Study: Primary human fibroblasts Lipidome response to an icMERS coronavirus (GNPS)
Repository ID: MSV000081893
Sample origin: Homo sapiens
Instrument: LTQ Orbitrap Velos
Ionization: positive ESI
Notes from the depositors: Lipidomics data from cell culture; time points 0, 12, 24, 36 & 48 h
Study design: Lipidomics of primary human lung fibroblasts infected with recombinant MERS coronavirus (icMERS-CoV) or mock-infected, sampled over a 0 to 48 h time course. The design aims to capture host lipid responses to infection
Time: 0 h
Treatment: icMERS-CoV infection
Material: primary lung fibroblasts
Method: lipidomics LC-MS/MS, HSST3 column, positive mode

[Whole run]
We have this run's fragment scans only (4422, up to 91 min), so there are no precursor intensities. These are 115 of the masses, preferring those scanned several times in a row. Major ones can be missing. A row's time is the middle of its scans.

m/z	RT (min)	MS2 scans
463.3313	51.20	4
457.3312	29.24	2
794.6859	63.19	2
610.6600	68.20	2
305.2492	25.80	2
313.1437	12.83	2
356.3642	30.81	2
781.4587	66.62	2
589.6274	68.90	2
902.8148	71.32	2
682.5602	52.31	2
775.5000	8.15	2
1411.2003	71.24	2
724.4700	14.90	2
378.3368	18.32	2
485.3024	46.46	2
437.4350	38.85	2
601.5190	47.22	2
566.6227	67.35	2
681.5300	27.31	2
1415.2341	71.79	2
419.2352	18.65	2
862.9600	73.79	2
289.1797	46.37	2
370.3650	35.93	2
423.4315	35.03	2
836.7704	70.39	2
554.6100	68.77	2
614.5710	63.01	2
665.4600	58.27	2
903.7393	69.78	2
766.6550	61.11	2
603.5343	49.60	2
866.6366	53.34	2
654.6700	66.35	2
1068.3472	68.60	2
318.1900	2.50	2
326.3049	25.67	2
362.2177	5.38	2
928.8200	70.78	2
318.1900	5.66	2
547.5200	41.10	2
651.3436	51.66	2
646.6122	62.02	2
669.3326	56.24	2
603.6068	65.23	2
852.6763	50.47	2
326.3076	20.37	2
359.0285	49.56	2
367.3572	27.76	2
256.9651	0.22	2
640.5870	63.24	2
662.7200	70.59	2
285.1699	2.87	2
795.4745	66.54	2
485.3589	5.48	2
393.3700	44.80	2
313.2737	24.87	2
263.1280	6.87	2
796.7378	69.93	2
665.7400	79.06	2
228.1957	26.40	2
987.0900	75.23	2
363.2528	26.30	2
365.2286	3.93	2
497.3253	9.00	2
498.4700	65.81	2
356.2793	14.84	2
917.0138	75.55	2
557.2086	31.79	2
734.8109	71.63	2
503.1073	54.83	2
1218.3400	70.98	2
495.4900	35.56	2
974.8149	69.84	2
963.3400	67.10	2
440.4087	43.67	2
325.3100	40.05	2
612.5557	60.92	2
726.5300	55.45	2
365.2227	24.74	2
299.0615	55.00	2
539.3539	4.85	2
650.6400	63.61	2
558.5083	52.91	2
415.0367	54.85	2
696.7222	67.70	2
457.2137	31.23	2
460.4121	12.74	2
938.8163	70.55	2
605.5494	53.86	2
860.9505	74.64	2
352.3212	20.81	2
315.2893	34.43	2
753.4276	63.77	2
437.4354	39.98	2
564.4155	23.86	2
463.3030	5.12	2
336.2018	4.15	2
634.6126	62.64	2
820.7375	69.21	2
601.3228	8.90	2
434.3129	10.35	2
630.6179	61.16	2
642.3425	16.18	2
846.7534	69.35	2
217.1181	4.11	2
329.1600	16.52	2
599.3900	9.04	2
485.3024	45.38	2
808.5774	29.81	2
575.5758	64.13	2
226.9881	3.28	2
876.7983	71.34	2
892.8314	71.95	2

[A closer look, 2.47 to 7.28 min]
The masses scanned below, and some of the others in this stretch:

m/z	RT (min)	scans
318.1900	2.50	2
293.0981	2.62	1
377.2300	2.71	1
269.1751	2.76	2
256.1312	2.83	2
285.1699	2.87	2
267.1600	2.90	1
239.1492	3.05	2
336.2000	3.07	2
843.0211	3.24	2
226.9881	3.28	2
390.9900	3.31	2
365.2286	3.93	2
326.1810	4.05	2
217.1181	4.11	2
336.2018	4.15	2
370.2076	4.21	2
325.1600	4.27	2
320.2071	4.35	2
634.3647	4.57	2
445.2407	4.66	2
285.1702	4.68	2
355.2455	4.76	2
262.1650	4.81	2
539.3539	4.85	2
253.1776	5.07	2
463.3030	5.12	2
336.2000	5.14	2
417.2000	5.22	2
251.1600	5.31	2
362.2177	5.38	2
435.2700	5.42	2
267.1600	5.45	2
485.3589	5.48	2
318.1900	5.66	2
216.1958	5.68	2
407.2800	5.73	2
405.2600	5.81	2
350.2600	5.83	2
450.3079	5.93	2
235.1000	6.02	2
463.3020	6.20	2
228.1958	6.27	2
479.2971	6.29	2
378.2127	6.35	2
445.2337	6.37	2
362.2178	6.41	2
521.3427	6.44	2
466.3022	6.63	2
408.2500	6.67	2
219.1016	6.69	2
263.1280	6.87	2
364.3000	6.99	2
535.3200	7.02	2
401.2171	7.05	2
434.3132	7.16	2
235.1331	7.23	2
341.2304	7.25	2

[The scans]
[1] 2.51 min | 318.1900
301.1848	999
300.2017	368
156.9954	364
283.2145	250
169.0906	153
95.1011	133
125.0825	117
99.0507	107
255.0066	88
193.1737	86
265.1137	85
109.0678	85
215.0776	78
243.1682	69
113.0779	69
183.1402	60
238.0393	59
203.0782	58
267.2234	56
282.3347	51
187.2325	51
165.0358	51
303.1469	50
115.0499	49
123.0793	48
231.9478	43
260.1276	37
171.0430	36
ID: Ion formula C15H28NO6+; adduct and structure open. This scan alone may not settle the call. Some main peaks are unassigned, so the spectrum may be mixed.

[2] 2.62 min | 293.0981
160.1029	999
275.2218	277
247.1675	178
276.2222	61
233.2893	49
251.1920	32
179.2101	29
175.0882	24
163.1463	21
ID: Ion formula C10H17N2O8+; adduct and structure open. This scan alone may not settle the call. Some main peaks are unassigned, so the spectrum may be mixed.

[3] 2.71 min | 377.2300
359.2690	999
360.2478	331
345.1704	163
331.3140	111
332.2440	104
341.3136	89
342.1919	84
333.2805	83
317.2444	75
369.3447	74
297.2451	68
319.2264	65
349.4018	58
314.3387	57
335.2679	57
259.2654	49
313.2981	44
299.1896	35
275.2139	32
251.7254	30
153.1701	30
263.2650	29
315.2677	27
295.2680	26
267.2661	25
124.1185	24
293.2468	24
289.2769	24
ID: Ion formula probably C20H34NaO5+. This scan alone may not settle the call. Some main peaks are unassigned, so the spectrum may be mixed.

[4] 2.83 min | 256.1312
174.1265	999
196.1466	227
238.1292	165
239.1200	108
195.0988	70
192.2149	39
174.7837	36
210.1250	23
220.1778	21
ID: [M+Na]+ of C14H19NO2; best candidate, uncertain: Levofacetoperane, CC(=O)OC(c1ccccc1)C1CCCCN1.
Structure candidates for C14H19NO2 [M+Na]+, most likely first:
  0.53 Levofacetoperane, CC(=O)OC(c1ccccc1)C1CCCCN1
  0.47 something else
Annotated peaks:
  174.1265: C12H16N+ (loss of C2H3NaO2)

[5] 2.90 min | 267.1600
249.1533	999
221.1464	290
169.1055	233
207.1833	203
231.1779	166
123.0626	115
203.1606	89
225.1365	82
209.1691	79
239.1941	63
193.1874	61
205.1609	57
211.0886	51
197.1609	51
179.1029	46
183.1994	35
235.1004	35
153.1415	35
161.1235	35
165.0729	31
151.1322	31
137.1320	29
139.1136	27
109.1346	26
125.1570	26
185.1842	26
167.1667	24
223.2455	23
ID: Ion formula probably C15H23O4+. This scan alone may not settle the call. Some main peaks are unassigned, so the spectrum may be mixed.

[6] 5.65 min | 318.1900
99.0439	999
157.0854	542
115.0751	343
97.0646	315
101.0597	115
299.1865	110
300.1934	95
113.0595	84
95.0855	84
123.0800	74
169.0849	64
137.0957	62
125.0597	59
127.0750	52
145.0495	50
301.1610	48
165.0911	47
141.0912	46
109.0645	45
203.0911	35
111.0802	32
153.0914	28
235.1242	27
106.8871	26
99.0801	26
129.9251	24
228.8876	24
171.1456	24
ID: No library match. Candidate ion formulas, none certain: C15H28NO6+, score 0.82. Under C15H28NO6+: peaks explained: 169.0849 C9H13O3+, 165.0911 C10H13O2+, 157.0854 C8H13O3+, 145.0495 C6H9O4+, 141.0912 C8H13O2+, 137.0957 C9H13O+, 127.0750 C7H11O2+, 125.0597 C7H9O2+, 123.0800 C8H11O+, 115.0751 C6H11O2+, 113.0595 C6H9O2+, 109.0645 C7H9O+, 101.0597 C5H9O2+, 99.0439 C5H7O2+, 97.0646 C6H9O+, 95.0855 C7H11+.

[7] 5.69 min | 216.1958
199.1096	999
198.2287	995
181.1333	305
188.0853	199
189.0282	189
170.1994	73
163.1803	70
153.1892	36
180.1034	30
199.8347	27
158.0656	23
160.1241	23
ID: Ion formula probably C12H26NO2+. Some main peaks are unassigned, so the spectrum may be mixed.

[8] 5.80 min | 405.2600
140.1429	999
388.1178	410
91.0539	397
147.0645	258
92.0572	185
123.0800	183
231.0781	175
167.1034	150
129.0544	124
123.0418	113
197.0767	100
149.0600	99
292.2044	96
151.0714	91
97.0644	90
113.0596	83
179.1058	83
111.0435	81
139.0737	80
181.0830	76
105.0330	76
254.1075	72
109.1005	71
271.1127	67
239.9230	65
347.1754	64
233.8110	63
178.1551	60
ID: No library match. No confident formula. By mass alone: 140.1429 C9H18N+, 109.1005 C8H13+, 91.0539 C7H7+. Possible markers: 91.0539 (benzyl or tropylium).

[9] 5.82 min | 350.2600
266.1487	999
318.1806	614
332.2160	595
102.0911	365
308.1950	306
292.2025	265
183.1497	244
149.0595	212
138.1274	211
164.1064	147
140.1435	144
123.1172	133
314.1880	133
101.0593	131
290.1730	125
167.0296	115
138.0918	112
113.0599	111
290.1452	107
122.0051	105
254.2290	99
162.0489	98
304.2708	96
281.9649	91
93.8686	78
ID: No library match. No confident formula. By mass alone: 140.1435 C9H18N+, 138.1274 C9H16N+, 138.0918 C8H12NO+, 123.1172 C9H15+, 113.0599 C6H9O2+.

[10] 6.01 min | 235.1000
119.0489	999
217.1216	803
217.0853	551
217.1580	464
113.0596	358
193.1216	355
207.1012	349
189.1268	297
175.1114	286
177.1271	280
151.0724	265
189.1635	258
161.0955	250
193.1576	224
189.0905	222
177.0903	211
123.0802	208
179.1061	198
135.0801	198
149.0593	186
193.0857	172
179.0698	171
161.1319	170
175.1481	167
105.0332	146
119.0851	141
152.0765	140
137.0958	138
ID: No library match. No confident formula. By mass alone: 161.1319 C12H17+, 119.0851 C9H11+.

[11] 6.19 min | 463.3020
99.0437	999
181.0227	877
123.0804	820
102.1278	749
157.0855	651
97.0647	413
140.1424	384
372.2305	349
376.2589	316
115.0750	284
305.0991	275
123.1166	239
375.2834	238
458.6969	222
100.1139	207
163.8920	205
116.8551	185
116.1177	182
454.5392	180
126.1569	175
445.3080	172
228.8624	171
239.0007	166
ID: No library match. No confident formula. By mass alone: 140.1424 C9H18N+, 123.1166 C9H15+, 116.1177 C5H14N3+, 102.1278 C6H16N+.

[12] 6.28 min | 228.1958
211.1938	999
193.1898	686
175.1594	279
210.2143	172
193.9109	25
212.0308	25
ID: Ion formula C13H26NO2+; adduct and structure open. This scan alone may not settle the call. Some main peaks are unassigned, so the spectrum may be mixed.

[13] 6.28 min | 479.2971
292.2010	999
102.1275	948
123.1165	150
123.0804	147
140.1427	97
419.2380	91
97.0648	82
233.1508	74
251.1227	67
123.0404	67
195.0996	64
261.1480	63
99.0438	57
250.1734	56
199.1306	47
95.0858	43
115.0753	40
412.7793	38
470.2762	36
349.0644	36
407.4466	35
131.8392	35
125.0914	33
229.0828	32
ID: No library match. No confident formula. By mass alone: 140.1427 C9H18N+, 123.1165 C9H15+, 102.1275 C6H16N+.

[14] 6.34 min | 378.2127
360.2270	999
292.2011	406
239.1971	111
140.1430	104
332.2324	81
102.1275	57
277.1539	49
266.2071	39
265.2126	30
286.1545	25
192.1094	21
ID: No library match. No confident formula. By mass alone: 140.1430 C9H18N+, 102.1275 C6H16N+.

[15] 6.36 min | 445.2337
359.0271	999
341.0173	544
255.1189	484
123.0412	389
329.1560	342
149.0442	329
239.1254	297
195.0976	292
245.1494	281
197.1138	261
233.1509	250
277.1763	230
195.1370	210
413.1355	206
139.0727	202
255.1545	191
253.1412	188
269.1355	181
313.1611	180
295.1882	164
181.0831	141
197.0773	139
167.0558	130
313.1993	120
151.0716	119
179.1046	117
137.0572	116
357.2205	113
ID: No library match. No confident formula.

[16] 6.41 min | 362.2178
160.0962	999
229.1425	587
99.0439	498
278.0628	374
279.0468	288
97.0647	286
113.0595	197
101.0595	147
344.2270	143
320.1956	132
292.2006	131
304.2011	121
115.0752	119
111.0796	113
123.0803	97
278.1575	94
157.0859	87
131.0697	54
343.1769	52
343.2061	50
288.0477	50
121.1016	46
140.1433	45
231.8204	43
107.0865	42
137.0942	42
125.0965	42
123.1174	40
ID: Ion formula C17H32NO7+; adduct and structure open. This scan alone may not settle the call.
Annotated peaks:
  278.1575: C12H24NO6+ (loss of C5H8O)
  229.1425: C12H21O4+ (loss of C5H11NO3)
  160.0962: C7H14NO3+
  157.0859: C8H13O3+
  131.0697: C6H11O3+
  125.0965: C8H13O+
  123.1174: C9H15+
  123.0803: C8H11O+
  121.1016: C9H13+
  115.0752: C6H11O2+
  113.0595: C6H9O2+
  111.0796: C7H11O+
  101.0595: C5H9O2+
  99.0439: C5H7O2+
  97.0647: C6H9O+

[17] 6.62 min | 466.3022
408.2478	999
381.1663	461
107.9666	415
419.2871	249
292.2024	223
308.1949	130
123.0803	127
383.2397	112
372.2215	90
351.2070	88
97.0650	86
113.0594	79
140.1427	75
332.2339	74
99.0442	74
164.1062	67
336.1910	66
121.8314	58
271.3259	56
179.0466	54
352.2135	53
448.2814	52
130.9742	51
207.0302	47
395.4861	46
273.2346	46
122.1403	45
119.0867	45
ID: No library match. No confident formula. By mass alone: 140.1427 C9H18N+, 99.0442 C5H7O2+, 97.0650 C6H9O+.

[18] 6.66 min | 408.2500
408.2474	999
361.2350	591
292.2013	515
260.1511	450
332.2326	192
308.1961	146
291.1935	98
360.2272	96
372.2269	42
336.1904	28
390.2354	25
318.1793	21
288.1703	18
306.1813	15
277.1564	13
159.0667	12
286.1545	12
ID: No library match. Candidate ion formulas, none certain: C21H34N3O5+, score 0.30.

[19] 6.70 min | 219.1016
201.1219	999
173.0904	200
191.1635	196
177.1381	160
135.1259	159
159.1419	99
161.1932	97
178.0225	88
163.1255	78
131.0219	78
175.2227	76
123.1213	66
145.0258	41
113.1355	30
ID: Ion formula C13H15O3+; adduct and structure open. This scan alone may not settle the call. Some main peaks are unassigned, so the spectrum may be mixed.

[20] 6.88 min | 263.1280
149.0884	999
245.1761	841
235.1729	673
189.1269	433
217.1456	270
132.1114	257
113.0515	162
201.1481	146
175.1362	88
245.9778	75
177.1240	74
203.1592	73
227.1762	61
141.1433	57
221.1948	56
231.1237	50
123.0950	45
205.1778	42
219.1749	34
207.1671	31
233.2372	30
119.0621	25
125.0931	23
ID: Ion formula C15H19O4+; adduct and structure open. This scan alone may not settle the call. Some main peaks are unassigned, so the spectrum may be mixed.

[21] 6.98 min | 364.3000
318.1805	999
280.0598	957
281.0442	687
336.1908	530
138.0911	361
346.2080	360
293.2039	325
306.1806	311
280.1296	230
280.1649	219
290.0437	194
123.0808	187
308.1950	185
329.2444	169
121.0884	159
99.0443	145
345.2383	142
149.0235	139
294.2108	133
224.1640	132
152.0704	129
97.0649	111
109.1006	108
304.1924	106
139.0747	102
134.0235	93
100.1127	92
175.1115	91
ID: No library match. No confident formula. By mass alone: 123.0808 C8H11O+, 109.1006 C8H13+, 100.1127 C6H14N+, 99.0443 C5H7O2+, 97.0649 C6H9O+.

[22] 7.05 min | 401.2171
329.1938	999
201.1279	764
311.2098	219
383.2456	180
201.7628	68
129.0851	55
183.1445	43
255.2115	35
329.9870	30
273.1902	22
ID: Likely (AA-BD)2 cylic, O=C1CCCCC(=O)OCCCCOC(=O)CCCCC(=O)OCCCCO1 (C20H32O8, [M+H]+). Likely class: Carboxylic acids and derivatives. This scan alone may not settle the call.
Structure candidates for C20H32O8 [M+H]+, most likely first:
  0.72 (AA-BD)2 cylic, O=C1CCCCC(=O)OCCCCOC(=O)CCCCC(=O)OCCCCO1
  0.28 something else
Annotated peaks:
  329.1938: C17H29O6+ (loss of C3H4O2)
  201.1279: C14H17O+

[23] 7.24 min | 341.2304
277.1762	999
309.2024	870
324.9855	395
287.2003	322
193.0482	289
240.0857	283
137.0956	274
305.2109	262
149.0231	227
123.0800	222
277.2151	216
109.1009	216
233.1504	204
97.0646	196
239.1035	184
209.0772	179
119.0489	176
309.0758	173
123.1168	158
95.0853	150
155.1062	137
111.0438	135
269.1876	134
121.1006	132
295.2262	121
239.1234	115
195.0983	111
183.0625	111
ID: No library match. No confident formula. Mass differences fit CH4O to 309.2024, CH2O2 to 295.2262, CH2O2 + H2O to 277.2151. By mass alone: 123.1168 C9H15+, 121.1006 C9H13+, 109.1009 C8H13+, 95.0853 C7H11+.

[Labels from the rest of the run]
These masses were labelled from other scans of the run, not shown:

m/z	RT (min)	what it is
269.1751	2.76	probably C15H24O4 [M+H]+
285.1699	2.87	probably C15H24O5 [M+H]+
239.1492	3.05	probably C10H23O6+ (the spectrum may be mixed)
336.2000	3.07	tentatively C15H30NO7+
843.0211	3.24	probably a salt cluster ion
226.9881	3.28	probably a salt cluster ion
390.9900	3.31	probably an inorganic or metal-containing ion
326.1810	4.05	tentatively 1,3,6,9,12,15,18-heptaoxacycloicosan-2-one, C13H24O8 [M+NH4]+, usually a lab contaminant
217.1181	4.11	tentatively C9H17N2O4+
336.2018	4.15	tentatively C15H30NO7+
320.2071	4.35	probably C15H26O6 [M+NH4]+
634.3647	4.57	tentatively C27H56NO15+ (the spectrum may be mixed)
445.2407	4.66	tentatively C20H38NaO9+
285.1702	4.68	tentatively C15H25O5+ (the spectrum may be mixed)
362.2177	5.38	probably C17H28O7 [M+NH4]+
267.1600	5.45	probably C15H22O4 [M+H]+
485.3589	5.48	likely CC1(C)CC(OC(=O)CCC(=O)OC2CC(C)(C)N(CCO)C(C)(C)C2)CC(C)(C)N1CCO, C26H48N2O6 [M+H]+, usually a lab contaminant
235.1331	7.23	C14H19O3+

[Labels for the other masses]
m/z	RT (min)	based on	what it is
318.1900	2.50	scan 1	probably C15H28NO6+ (the spectrum may be mixed)
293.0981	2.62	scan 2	probably C10H17N2O8+ (the spectrum may be mixed)
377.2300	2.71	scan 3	tentatively C20H34NaO5+ (the spectrum may be mixed)
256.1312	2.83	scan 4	tentatively Levofacetoperane, C14H19NO2 [M+Na]+
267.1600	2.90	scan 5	tentatively C15H23O4+ (the spectrum may be mixed)
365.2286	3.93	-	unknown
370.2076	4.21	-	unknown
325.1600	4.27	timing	probably [M+Na]+ of the molecule that gives 320.2071 (C15H26O6)
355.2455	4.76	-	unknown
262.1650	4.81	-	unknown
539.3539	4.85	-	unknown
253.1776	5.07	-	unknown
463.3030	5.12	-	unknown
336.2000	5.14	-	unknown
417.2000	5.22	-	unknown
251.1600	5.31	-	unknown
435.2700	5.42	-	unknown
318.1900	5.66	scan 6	unknown
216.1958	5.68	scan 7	tentatively C12H26NO2+ (the spectrum may be mixed)
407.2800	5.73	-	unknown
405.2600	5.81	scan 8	unknown
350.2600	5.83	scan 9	unknown
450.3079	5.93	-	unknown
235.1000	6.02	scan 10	unknown
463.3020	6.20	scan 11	unknown
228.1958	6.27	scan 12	probably C13H26NO2+ (the spectrum may be mixed)
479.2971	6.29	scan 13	unknown
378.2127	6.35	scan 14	unknown
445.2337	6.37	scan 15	unknown
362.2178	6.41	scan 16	probably C17H32NO7+
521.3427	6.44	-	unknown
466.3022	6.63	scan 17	unknown
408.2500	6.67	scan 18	unknown
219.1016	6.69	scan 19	probably C13H15O3+ (the spectrum may be mixed)
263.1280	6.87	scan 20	probably C15H19O4+ (the spectrum may be mixed)
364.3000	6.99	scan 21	unknown
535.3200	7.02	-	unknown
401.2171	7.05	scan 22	likely (AA-BD)2 cylic, C20H32O8 [M+H]+, usually a lab contaminant
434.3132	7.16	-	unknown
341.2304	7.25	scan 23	unknown

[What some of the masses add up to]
- At 4.35 min, 2 masses probably come from one molecule, C15H26O6: 320.2071 [M+NH4]+ and 325.1600 [M+Na]+.